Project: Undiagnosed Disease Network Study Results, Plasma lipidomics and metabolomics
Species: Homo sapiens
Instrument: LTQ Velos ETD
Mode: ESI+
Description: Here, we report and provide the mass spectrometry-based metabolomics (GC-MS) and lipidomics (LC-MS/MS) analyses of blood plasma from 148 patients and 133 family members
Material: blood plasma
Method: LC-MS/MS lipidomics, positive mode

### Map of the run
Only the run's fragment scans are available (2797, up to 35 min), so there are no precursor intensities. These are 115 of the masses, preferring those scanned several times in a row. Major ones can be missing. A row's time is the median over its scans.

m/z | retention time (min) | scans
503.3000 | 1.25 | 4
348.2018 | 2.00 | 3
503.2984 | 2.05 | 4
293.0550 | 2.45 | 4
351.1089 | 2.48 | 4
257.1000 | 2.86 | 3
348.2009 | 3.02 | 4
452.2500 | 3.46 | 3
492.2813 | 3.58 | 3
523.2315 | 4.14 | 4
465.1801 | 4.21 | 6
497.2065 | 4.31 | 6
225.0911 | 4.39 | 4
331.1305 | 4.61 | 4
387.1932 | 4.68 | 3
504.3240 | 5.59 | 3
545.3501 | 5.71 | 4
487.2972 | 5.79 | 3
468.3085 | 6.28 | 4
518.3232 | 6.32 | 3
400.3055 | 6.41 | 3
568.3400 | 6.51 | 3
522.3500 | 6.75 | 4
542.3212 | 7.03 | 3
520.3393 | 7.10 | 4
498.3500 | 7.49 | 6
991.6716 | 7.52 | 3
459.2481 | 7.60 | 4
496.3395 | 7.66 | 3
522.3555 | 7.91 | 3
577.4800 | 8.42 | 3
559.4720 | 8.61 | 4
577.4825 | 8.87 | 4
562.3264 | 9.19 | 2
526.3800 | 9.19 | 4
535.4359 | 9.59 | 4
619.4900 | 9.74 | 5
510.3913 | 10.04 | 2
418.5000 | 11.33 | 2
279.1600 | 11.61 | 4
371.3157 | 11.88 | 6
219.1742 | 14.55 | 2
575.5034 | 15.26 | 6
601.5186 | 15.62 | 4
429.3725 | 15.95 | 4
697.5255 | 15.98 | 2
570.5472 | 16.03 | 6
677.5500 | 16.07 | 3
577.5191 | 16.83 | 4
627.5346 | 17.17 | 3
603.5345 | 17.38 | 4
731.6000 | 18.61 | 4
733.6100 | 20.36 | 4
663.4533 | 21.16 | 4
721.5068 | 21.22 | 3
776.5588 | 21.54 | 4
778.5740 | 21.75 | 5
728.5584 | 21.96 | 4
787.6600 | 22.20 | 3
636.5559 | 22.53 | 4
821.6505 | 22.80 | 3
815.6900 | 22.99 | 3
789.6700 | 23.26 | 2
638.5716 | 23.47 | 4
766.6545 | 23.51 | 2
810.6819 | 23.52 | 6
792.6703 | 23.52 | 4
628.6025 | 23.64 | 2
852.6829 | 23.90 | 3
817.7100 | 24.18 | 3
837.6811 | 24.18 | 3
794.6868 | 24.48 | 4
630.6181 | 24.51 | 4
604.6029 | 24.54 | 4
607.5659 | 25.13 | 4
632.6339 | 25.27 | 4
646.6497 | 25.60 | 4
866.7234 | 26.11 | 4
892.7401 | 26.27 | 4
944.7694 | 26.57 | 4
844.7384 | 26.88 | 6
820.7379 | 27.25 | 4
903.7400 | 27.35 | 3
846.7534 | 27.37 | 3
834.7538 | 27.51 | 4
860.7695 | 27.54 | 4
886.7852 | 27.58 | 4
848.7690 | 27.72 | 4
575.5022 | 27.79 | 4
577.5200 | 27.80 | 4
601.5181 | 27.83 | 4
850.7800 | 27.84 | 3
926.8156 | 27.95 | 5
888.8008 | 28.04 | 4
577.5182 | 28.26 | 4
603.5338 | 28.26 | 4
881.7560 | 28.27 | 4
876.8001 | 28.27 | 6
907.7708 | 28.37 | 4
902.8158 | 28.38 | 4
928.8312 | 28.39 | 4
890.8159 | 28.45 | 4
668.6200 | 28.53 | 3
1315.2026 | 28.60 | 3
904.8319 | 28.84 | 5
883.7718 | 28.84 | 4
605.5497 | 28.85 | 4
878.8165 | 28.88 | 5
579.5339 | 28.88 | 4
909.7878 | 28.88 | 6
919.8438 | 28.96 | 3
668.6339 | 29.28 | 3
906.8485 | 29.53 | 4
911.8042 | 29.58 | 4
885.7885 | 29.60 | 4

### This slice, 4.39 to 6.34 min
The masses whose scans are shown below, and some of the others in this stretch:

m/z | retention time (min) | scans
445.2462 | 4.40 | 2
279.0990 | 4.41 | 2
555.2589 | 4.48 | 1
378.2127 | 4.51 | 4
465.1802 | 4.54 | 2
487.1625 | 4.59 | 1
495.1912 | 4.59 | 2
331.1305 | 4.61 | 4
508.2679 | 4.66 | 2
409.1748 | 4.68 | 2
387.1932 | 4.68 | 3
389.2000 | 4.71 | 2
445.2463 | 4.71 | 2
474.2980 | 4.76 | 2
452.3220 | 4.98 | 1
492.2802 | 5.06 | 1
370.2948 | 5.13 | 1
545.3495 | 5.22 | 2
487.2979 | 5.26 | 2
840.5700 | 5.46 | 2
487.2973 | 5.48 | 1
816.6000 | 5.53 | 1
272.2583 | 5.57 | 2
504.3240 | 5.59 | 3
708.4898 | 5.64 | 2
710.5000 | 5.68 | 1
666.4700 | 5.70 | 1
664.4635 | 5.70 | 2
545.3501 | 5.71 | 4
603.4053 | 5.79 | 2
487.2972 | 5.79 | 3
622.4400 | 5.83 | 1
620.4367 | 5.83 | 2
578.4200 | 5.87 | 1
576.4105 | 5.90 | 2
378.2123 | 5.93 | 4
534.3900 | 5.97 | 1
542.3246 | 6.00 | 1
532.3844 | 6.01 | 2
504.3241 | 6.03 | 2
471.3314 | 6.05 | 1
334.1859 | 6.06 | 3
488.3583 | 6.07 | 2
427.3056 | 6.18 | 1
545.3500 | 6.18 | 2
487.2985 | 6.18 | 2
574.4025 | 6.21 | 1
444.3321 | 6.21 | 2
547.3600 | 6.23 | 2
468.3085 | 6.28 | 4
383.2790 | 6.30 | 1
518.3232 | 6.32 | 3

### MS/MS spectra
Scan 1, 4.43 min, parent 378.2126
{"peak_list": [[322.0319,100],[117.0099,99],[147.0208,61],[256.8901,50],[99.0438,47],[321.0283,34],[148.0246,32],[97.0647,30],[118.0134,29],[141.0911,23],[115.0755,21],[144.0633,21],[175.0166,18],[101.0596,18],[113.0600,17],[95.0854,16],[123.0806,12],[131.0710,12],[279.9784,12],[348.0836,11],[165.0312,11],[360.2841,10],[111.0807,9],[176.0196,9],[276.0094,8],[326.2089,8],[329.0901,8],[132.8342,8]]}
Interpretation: By mass alone: 141.0911 C8H13O2+, 131.0710 C6H11O3+, 123.0806 C8H11O+, 115.0755 C6H11O2+, 113.0600 C6H9O2+, 111.0807 C7H11O+, 101.0596 C5H9O2+, 97.0647 C6H9O+, 95.0854 C7H11+. Formula: undetermined. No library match.

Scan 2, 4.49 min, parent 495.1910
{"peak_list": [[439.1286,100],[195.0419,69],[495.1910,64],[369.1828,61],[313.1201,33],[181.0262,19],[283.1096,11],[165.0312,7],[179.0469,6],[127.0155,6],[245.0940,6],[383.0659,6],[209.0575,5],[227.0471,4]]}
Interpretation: Mass differences fit C4H8 to 439.1286. Ranked ion formulas (unconfirmed): C21H37O9P2+, score 0.81. If right, neutral C21H36O9P2, [M+H]+. Assuming C21H37O9P2+: assigned product ions: 439.1286 C17H29O9P2+, 383.0659 C13H21O9P2+, 369.1828 C19H30O5P+, 313.1201 C15H22O5P+, 283.1096 C14H20O4P+, 245.0940 C11H18O4P+, 209.0575 C7H14O5P+, 195.0419 C6H12O5P+, 181.0262 C5H10O5P+, 179.0469 C6H12O4P+, 165.0312 C5H10O4P+, 127.0155 C2H8O4P+. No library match.

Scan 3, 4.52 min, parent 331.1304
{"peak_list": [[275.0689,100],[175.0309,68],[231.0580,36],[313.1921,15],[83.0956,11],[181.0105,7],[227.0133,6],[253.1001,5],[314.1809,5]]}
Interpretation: Mass differences fit C4H8 to 275.0689. Ranked ion formulas (unconfirmed): C15H24O6P+, score 0.56. If right, neutral C15H23O6P, [M+H]+. Assuming C15H24O6P+: fragment formulas: 275.0689 C11H16O6P+, 253.1001 C13H18O3P+. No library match.

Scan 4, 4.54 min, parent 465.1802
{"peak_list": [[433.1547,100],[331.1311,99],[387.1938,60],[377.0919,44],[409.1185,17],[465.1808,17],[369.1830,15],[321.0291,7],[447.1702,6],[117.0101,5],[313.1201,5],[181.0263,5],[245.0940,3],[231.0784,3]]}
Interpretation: Mass differences fit CH4O to 433.1547, C4H8 to 409.1185. Ranked ion formulas (unconfirmed): C20H35O8P2+, score 0.64. If right, neutral C20H34O8P2, [M+H]+. Assuming C20H35O8P2+: assigned ions: 447.1702 C20H33O7P2+, 433.1547 C19H31O7P2+, 409.1185 C16H27O8P2+, 377.0919 C15H23O7P2+, 369.1830 C19H30O5P+, 321.0291 C11H15O7P2+, 313.1201 C15H22O5P+, 181.0263 C5H10O5P+. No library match.

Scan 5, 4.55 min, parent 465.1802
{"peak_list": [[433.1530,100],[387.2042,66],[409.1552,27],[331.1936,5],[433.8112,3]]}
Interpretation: Mass differences fit CH4O to 433.1530. Ranked ion formulas (unconfirmed): C21H29N4O6S+, score 0.28. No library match.

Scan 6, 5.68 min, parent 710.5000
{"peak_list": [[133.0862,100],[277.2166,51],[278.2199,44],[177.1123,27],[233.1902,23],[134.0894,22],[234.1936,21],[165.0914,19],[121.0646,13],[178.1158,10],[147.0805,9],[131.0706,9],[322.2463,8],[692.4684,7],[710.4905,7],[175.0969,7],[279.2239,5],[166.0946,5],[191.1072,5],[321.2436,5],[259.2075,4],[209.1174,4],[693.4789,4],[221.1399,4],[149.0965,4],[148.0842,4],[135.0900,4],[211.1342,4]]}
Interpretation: By mass alone: 165.0914 C10H13O2+, 133.0862 C6H13O3+, 131.0706 C6H11O3+. Possible markers: 133.0862 (polyethylene glycol unit). Formula: undetermined. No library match.

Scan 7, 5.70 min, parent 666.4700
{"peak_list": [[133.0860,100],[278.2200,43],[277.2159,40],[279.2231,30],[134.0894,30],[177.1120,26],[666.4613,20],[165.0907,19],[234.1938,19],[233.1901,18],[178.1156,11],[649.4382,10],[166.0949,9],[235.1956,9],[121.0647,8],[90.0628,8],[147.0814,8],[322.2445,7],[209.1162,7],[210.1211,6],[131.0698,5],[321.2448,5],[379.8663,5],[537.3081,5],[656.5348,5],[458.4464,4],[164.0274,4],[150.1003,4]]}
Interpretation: Ion C34H66NO11+, likely [M+NH4]+ of C34H62O11; structure open. The selected precursor is its M+2 isotope peak.

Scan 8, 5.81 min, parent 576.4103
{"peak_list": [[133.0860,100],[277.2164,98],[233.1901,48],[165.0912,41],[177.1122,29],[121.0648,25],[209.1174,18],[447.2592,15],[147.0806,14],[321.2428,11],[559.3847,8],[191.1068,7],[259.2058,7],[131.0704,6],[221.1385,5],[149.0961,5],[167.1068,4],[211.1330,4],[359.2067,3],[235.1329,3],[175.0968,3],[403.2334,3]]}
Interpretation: [M+NH4]+ of C30H54O9; best candidate, uncertain: Anapoe-X-114, CC(C)(C)CC(C)(C)c1ccc(OCCOCCOCCOCCOCCOCCOCCOCCO)cc1. Class: Benzene and substituted derivatives.
Possible structures for C30H54O9 [M+NH4]+ (probability): Anapoe-X-114, CC(C)(C)CC(C)(C)c1ccc(OCCOCCOCCOCCOCCOCCOCCOCCO)cc1, p=0.61; something else, p=0.39
Fragment ions: 121.0648 C8H9O+; 131.0704 C6H11O3+; 133.0860 C6H13O3+; 147.0806 C10H11O+; 149.0961 C10H13O+; 165.0912 C10H13O2+; 167.1068 C10H15O2+; 177.1122 C8H17O4+; 191.1068 C12H15O2+; 209.1174 C12H17O3+; 221.1385 C10H21O5+; 233.1901 C16H25O+; 259.2058 C18H27O+; 277.2164 C18H29O2+; 447.2592 C22H39O9+; 559.3847 C30H55O9+ (loss of NH3)

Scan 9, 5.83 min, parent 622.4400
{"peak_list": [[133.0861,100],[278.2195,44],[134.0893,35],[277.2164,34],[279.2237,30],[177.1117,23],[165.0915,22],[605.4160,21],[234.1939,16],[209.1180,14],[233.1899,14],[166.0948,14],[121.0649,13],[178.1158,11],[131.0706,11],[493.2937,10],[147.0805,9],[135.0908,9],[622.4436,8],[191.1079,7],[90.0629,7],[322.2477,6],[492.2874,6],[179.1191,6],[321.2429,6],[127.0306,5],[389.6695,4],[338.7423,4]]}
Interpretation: Mass differences fit NH3 to 605.4160. By mass alone: 165.0915 C10H13O2+, 133.0861 C6H13O3+, 131.0706 C6H11O3+, 121.0649 C8H9O+. Possible markers: 133.0861 (polyethylene glycol unit). Formula: undetermined. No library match.

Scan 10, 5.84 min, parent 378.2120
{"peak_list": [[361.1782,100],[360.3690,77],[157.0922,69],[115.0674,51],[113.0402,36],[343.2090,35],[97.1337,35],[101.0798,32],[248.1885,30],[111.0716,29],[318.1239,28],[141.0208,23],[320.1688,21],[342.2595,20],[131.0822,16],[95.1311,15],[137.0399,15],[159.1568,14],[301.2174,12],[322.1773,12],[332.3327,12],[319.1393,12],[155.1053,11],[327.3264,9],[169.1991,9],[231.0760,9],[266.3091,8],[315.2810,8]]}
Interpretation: Mass differences fit C3H9N to 319.1393. Formula: undetermined. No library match.

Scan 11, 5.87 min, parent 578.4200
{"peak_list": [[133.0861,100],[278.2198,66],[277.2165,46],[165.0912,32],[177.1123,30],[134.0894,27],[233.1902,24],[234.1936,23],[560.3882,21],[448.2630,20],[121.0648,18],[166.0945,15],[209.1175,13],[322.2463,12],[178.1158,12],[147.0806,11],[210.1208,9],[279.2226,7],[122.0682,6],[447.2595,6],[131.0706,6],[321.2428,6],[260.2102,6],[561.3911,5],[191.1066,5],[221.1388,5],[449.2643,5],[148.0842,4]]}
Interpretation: By mass alone: 133.0861 C6H13O3+, 131.0706 C6H11O3+, 121.0648 C8H9O+. Possible markers: 133.0861 (polyethylene glycol unit). Formula: undetermined. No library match.

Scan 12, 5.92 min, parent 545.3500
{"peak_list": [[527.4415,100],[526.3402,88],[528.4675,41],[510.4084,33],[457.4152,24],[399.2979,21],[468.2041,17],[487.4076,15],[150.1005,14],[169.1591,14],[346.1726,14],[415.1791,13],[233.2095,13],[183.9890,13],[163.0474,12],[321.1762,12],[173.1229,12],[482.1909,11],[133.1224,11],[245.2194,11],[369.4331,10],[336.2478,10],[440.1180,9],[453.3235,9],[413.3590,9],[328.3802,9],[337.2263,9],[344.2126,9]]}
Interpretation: By mass alone: 169.1591 C11H21O+, 133.1224 C7H17O2+. Formula: undetermined. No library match.

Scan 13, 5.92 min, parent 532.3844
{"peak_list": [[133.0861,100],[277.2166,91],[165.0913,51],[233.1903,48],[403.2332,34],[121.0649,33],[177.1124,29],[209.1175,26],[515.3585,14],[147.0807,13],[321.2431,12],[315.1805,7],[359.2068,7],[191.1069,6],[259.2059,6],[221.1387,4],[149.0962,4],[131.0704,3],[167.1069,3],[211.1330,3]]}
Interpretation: [M+NH4]+ of C28H50O8, probably CC(C)(C)CC(C)(C)c1ccc(OCCOCCOCCOCCOCCOCCOCCO)cc1. Class: Benzene and substituted derivatives.
Possible structures for C28H50O8 [M+NH4]+ (probability): CC(C)(C)CC(C)(C)c1ccc(OCCOCCOCCOCCOCCOCCOCCO)cc1, p=0.73; something else, p=0.27
Fragment ions: 121.0649 C8H9O+; 147.0807 C10H11O+; 165.0913 C10H13O2+; 191.1069 C12H15O2+; 209.1175 C12H17O3+; 233.1903 C16H25O+ from *CCOc1ccc(C(C)(C)CC(C)(C)C)cc1; 259.2059 C18H27O+; 277.2166 C18H29O2+ from *CCOCCOc1ccc(C(C)(C)CC(C)(C)C)cc1; 315.1805 C16H27O6+; 359.2068 C18H31O7+; 403.2332 C20H35O8+ from *c1ccc(OCCOCCOCCOCCOCCOCCOCCO)cc1; 515.3585 C28H51O8+ (loss of NH3)

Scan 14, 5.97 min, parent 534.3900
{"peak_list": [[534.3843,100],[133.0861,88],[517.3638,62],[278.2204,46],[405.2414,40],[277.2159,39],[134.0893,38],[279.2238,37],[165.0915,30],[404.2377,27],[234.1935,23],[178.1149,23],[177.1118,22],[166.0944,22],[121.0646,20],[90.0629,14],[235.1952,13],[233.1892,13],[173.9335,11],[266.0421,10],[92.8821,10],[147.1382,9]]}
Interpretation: Best ion formula, uncertain: C28H54NO8+. The selected precursor is its M+2 isotope peak.

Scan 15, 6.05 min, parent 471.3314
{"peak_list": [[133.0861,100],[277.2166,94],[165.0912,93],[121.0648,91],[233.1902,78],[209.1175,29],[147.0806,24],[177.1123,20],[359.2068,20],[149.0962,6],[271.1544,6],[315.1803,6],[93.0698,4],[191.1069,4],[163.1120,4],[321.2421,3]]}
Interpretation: [M+H]+ of C26H46O7; best candidate, uncertain: CC(C)(C)CC(C)(C)c1ccc(OCCOCCOCCOCCOCCOCCO)cc1. Class: Benzene and substituted derivatives.
Possible structures for C26H46O7 [M+H]+ (probability): CC(C)(C)CC(C)(C)c1ccc(OCCOCCOCCOCCOCCOCCO)cc1, p=0.67; something else, p=0.33
Fragment ions: 93.0698 C7H9+; 121.0648 C8H9O+; 147.0806 C10H11O+; 149.0962 C10H13O+; 165.0912 C10H13O2+; 209.1175 C12H17O3+; 233.1902 C16H25O+; 271.1544 C14H23O5+; 277.2166 C18H29O2+; 315.1803 C16H27O6+; 359.2068 C18H31O7+

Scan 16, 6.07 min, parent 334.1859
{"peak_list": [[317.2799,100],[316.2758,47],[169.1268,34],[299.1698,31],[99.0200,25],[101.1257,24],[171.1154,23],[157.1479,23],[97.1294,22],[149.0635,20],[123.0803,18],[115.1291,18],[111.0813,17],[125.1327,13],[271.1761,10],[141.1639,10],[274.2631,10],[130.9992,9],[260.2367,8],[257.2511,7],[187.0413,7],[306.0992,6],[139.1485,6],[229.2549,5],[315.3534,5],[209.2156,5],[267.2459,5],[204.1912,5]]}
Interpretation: Composition C15H28NO7+; not identified further. This scan alone may not settle the call. Much of the strong signal is not assigned to this ion.

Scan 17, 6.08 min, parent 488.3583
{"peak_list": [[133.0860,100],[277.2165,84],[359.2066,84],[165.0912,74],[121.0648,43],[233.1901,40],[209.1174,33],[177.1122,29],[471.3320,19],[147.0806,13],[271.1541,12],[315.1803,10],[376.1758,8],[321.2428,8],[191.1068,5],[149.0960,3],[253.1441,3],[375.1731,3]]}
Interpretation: Appears at about the same time as scan 15, and together they fit one molecule, C26H46O7, as [M+H]+ there and [M+NH4]+ here. [M+NH4]+ of C26H46O7, probably CC(C)(C)CC(C)(C)c1ccc(OCCOCCOCCOCCOCCOCCO)cc1. Class: Benzene and substituted derivatives.
Possible structures for C26H46O7 [M+NH4]+ (probability): CC(C)(C)CC(C)(C)c1ccc(OCCOCCOCCOCCOCCOCCO)cc1, p=0.73; something else, p=0.27
Fragment ions: 121.0648 C8H9O+; 147.0806 C10H11O+; 165.0912 C10H13O2+; 191.1068 C12H15O2+; 209.1174 C12H17O3+; 233.1901 C16H25O+ from *CCOc1ccc(C(C)(C)CC(C)(C)C)cc1; 271.1541 C14H23O5+; 315.1803 C16H27O6+; 359.2066 C18H31O7+ from *c1ccc(OCCOCCOCCOCCOCCOCCO)cc1; 471.3320 C26H47O7+ (loss of NH3)

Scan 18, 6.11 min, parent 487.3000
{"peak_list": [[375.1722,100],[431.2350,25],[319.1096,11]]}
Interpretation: [M+H]+ of C29H43O4P; best candidate, uncertain: CC(C)(C)c1cc2c(c(C(C)(C)C)c1)OP(=O)(O)Oc1c(cc(C(C)(C)C)cc1C(C)(C)C)C2. Class: Organic phosphoric acids and derivatives.
Possible structures for C29H43O4P [M+H]+ (probability): CC(C)(C)c1cc2c(c(C(C)(C)C)c1)OP(=O)(O)Oc1c(cc(C(C)(C)C)cc1C(C)(C)C)C2, p=0.52; CC(C)(C)c1ccc2c(C(C)(C)C)c1Cc1c(C(C)(C)C)ccc(c1C(C)(C)C)OP(=O)(O)O2, p=0.04; COP1(=O)Oc2c(cc(C(C)(C)C)cc2C(C)(C)C)-c2cc(C(C)(C)C)cc(C(C)(C)C)c2O1, p=0.04; CC(C)(C)c1cc2c(c(C(C)(C)C)c1)Cc1c(cc(C(C)(C)C)cc1C(C)(C)C)OP(=O)(O)O2, p=0.04; something else, p=0.36
Fragment ions: 319.1096 C17H20O4P+; 375.1722 C21H28O4P+; 431.2350 C25H36O4P+ (loss of C4H8)

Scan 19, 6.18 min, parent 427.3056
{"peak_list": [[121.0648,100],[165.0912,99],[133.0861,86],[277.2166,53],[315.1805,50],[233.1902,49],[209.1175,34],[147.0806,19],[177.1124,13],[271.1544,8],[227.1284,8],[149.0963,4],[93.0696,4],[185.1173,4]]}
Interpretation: [M+H]+ of C24H42O6; best candidate, uncertain: CC(C)(C)CC(C)(C)c1ccc(OCCOCCOCCOCCOCCO)cc1. Class: Benzene and substituted derivatives.
Possible structures for C24H42O6 [M+H]+ (probability): CC(C)(C)CC(C)(C)c1ccc(OCCOCCOCCOCCOCCO)cc1, p=0.69; CCCCCC(C)(C)c1ccc(OCCOCCOCCOCCOCCO)cc1, p=0.04; something else, p=0.27
Fragment ions: 121.0648 C8H9O+; 147.0806 C10H11O+; 165.0912 C10H13O2+; 209.1175 C12H17O3+; 227.1284 C12H19O4+; 233.1902 C16H25O+; 271.1544 C14H23O5+; 277.2166 C18H29O2+; 315.1805 C16H27O6+

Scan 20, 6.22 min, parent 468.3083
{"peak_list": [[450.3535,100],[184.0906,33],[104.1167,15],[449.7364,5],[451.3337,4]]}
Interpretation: Composition C22H47NO7P+; not identified further. This scan alone may not settle the call. Much of the strong signal is not assigned to this ion.

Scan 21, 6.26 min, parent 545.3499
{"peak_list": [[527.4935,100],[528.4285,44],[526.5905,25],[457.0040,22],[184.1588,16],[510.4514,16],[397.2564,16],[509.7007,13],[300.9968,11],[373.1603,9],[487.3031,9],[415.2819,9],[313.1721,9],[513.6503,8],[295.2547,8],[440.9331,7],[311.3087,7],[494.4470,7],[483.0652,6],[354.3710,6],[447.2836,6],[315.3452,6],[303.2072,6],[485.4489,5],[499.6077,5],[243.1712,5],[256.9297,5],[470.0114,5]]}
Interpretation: Best ion formula, uncertain: C31H50N2O4P+. Another ion of the same compound would help confirm this. Much of the strong signal is not assigned to this ion.

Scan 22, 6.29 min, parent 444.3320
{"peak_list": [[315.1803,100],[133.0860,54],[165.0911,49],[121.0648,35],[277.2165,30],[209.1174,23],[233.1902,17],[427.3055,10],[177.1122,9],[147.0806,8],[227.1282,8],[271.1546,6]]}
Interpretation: Elutes with scan 19, and together they fit one molecule, C24H42O6, as [M+H]+ there and [M+NH4]+ here. [M+NH4]+ of C24H42O6, probably CC(C)(C)CC(C)(C)c1ccc(OCCOCCOCCOCCOCCO)cc1. Class: Benzene and substituted derivatives.
Possible structures for C24H42O6 [M+NH4]+ (probability): CC(C)(C)CC(C)(C)c1ccc(OCCOCCOCCOCCOCCO)cc1, p=0.71; CCCCCC(C)(C)c1ccc(OCCOCCOCCOCCOCCO)cc1, p=0.04; something else, p=0.25
Fragment ions: 121.0648 C8H9O+; 147.0806 C10H11O+; 165.0911 C10H13O2+; 209.1174 C12H17O3+; 227.1282 C12H19O4+; 233.1902 C16H25O+ from *CCOc1ccc(C(C)(C)CC(C)(C)C)cc1; 271.1546 C14H23O5+; 315.1803 C16H27O6+ from *c1ccc(OCCOCCOCCOCCOCCO)cc1; 427.3055 C24H43O6+ (loss of NH3)

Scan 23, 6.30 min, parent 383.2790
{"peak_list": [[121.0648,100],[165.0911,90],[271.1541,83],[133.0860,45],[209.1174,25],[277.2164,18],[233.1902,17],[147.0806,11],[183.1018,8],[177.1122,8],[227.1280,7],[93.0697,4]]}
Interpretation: Composition C22H39O5+; not identified further.
Fragment ions: 121.0648 C8H9O+; 147.0806 C10H11O+; 165.0911 C10H13O2+; 183.1018 C10H15O3+; 209.1174 C12H17O3+; 227.1280 C12H19O4+; 233.1902 C16H25O+; 271.1541 C14H23O5+; 277.2164 C18H29O2+

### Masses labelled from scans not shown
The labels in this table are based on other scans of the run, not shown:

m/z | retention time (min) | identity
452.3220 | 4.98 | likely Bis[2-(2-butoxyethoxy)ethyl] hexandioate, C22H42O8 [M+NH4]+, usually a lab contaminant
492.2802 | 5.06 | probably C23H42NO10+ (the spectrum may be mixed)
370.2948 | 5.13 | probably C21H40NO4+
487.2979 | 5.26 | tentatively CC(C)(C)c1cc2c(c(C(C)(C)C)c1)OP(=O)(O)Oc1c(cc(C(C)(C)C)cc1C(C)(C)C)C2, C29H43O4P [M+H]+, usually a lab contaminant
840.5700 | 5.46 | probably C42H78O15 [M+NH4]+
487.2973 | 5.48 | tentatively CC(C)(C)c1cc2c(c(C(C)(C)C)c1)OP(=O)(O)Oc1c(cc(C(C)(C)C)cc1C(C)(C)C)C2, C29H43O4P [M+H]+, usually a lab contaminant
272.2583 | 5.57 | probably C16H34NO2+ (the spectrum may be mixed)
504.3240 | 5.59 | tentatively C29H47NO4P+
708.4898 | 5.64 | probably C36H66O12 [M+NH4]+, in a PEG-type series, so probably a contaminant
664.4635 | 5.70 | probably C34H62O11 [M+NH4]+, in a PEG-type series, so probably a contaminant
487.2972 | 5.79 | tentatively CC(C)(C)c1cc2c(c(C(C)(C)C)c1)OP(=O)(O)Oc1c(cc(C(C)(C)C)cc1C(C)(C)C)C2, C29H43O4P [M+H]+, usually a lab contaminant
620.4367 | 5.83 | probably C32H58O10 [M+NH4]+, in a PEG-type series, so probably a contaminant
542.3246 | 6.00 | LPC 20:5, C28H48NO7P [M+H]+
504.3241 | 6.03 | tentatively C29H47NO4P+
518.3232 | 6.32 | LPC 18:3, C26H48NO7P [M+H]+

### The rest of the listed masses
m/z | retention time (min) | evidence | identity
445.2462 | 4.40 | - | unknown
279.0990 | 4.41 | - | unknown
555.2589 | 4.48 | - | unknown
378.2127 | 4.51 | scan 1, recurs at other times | unknown (perhaps background, or a peak's tail)
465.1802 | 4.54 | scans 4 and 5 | unknown
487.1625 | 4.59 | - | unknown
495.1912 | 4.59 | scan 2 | unknown
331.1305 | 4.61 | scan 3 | unknown
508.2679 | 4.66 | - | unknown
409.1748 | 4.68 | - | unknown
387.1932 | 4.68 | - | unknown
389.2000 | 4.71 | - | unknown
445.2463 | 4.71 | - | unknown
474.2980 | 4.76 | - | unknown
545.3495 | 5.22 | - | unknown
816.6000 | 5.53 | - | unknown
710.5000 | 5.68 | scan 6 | unknown
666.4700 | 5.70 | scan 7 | perhaps an isotope peak of C34H66NO11+
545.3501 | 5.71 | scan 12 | unknown
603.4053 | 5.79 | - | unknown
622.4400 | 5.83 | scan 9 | unknown
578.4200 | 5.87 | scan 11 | unknown
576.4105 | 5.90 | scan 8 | tentatively Anapoe-X-114, C30H54O9 [M+NH4]+, usually a lab contaminant
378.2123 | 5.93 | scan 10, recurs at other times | unknown (perhaps background, or a peak's tail)
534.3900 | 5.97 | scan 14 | perhaps an isotope peak of C28H54NO8+
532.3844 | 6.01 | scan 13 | likely CC(C)(C)CC(C)(C)c1ccc(OCCOCCOCCOCCOCCOCCOCCO)cc1, C28H50O8 [M+NH4]+, usually a lab contaminant
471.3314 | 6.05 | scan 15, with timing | probably [M+H]+ of the molecule that gives 488.3583 (C26H46O7), usually a lab contaminant
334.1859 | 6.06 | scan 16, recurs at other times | probably C15H28NO7+ (the spectrum may be mixed) (perhaps background, or a peak's tail)
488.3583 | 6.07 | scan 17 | likely CC(C)(C)CC(C)(C)c1ccc(OCCOCCOCCOCCOCCOCCO)cc1, C26H46O7 [M+NH4]+, usually a lab contaminant
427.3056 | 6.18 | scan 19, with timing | probably [M+H]+ of the molecule that gives 444.3321 (likely CC(C)(C)CC(C)(C)c1ccc(OCCOCCOCCOCCOCCO)cc1), usually a lab contaminant
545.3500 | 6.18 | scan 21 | tentatively C31H50N2O4P+ (the spectrum may be mixed)
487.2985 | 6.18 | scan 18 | tentatively CC(C)(C)c1cc2c(c(C(C)(C)C)c1)OP(=O)(O)Oc1c(cc(C(C)(C)C)cc1C(C)(C)C)C2, C29H43O4P [M+H]+, usually a lab contaminant
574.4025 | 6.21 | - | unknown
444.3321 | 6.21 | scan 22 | likely CC(C)(C)CC(C)(C)c1ccc(OCCOCCOCCOCCOCCO)cc1, C24H42O6 [M+NH4]+, usually a lab contaminant
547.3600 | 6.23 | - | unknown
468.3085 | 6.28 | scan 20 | probably C22H47NO7P+ (the spectrum may be mixed)
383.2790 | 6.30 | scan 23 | C22H39O5+

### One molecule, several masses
- At 6.07 min, 2 masses probably come from one molecule, likely CC(C)(C)CC(C)(C)c1ccc(OCCOCCOCCOCCOCCOCCO)cc1 (C26H46O7), usually a lab contaminant: 488.3583 [M+NH4]+ and 471.3314 [M+H]+.
- At 6.21 min, 2 masses probably come from one molecule, likely CC(C)(C)CC(C)(C)c1ccc(OCCOCCOCCOCCOCCO)cc1 (C24H42O6), usually a lab contaminant: 444.3321 [M+NH4]+ and 427.3056 [M+H]+.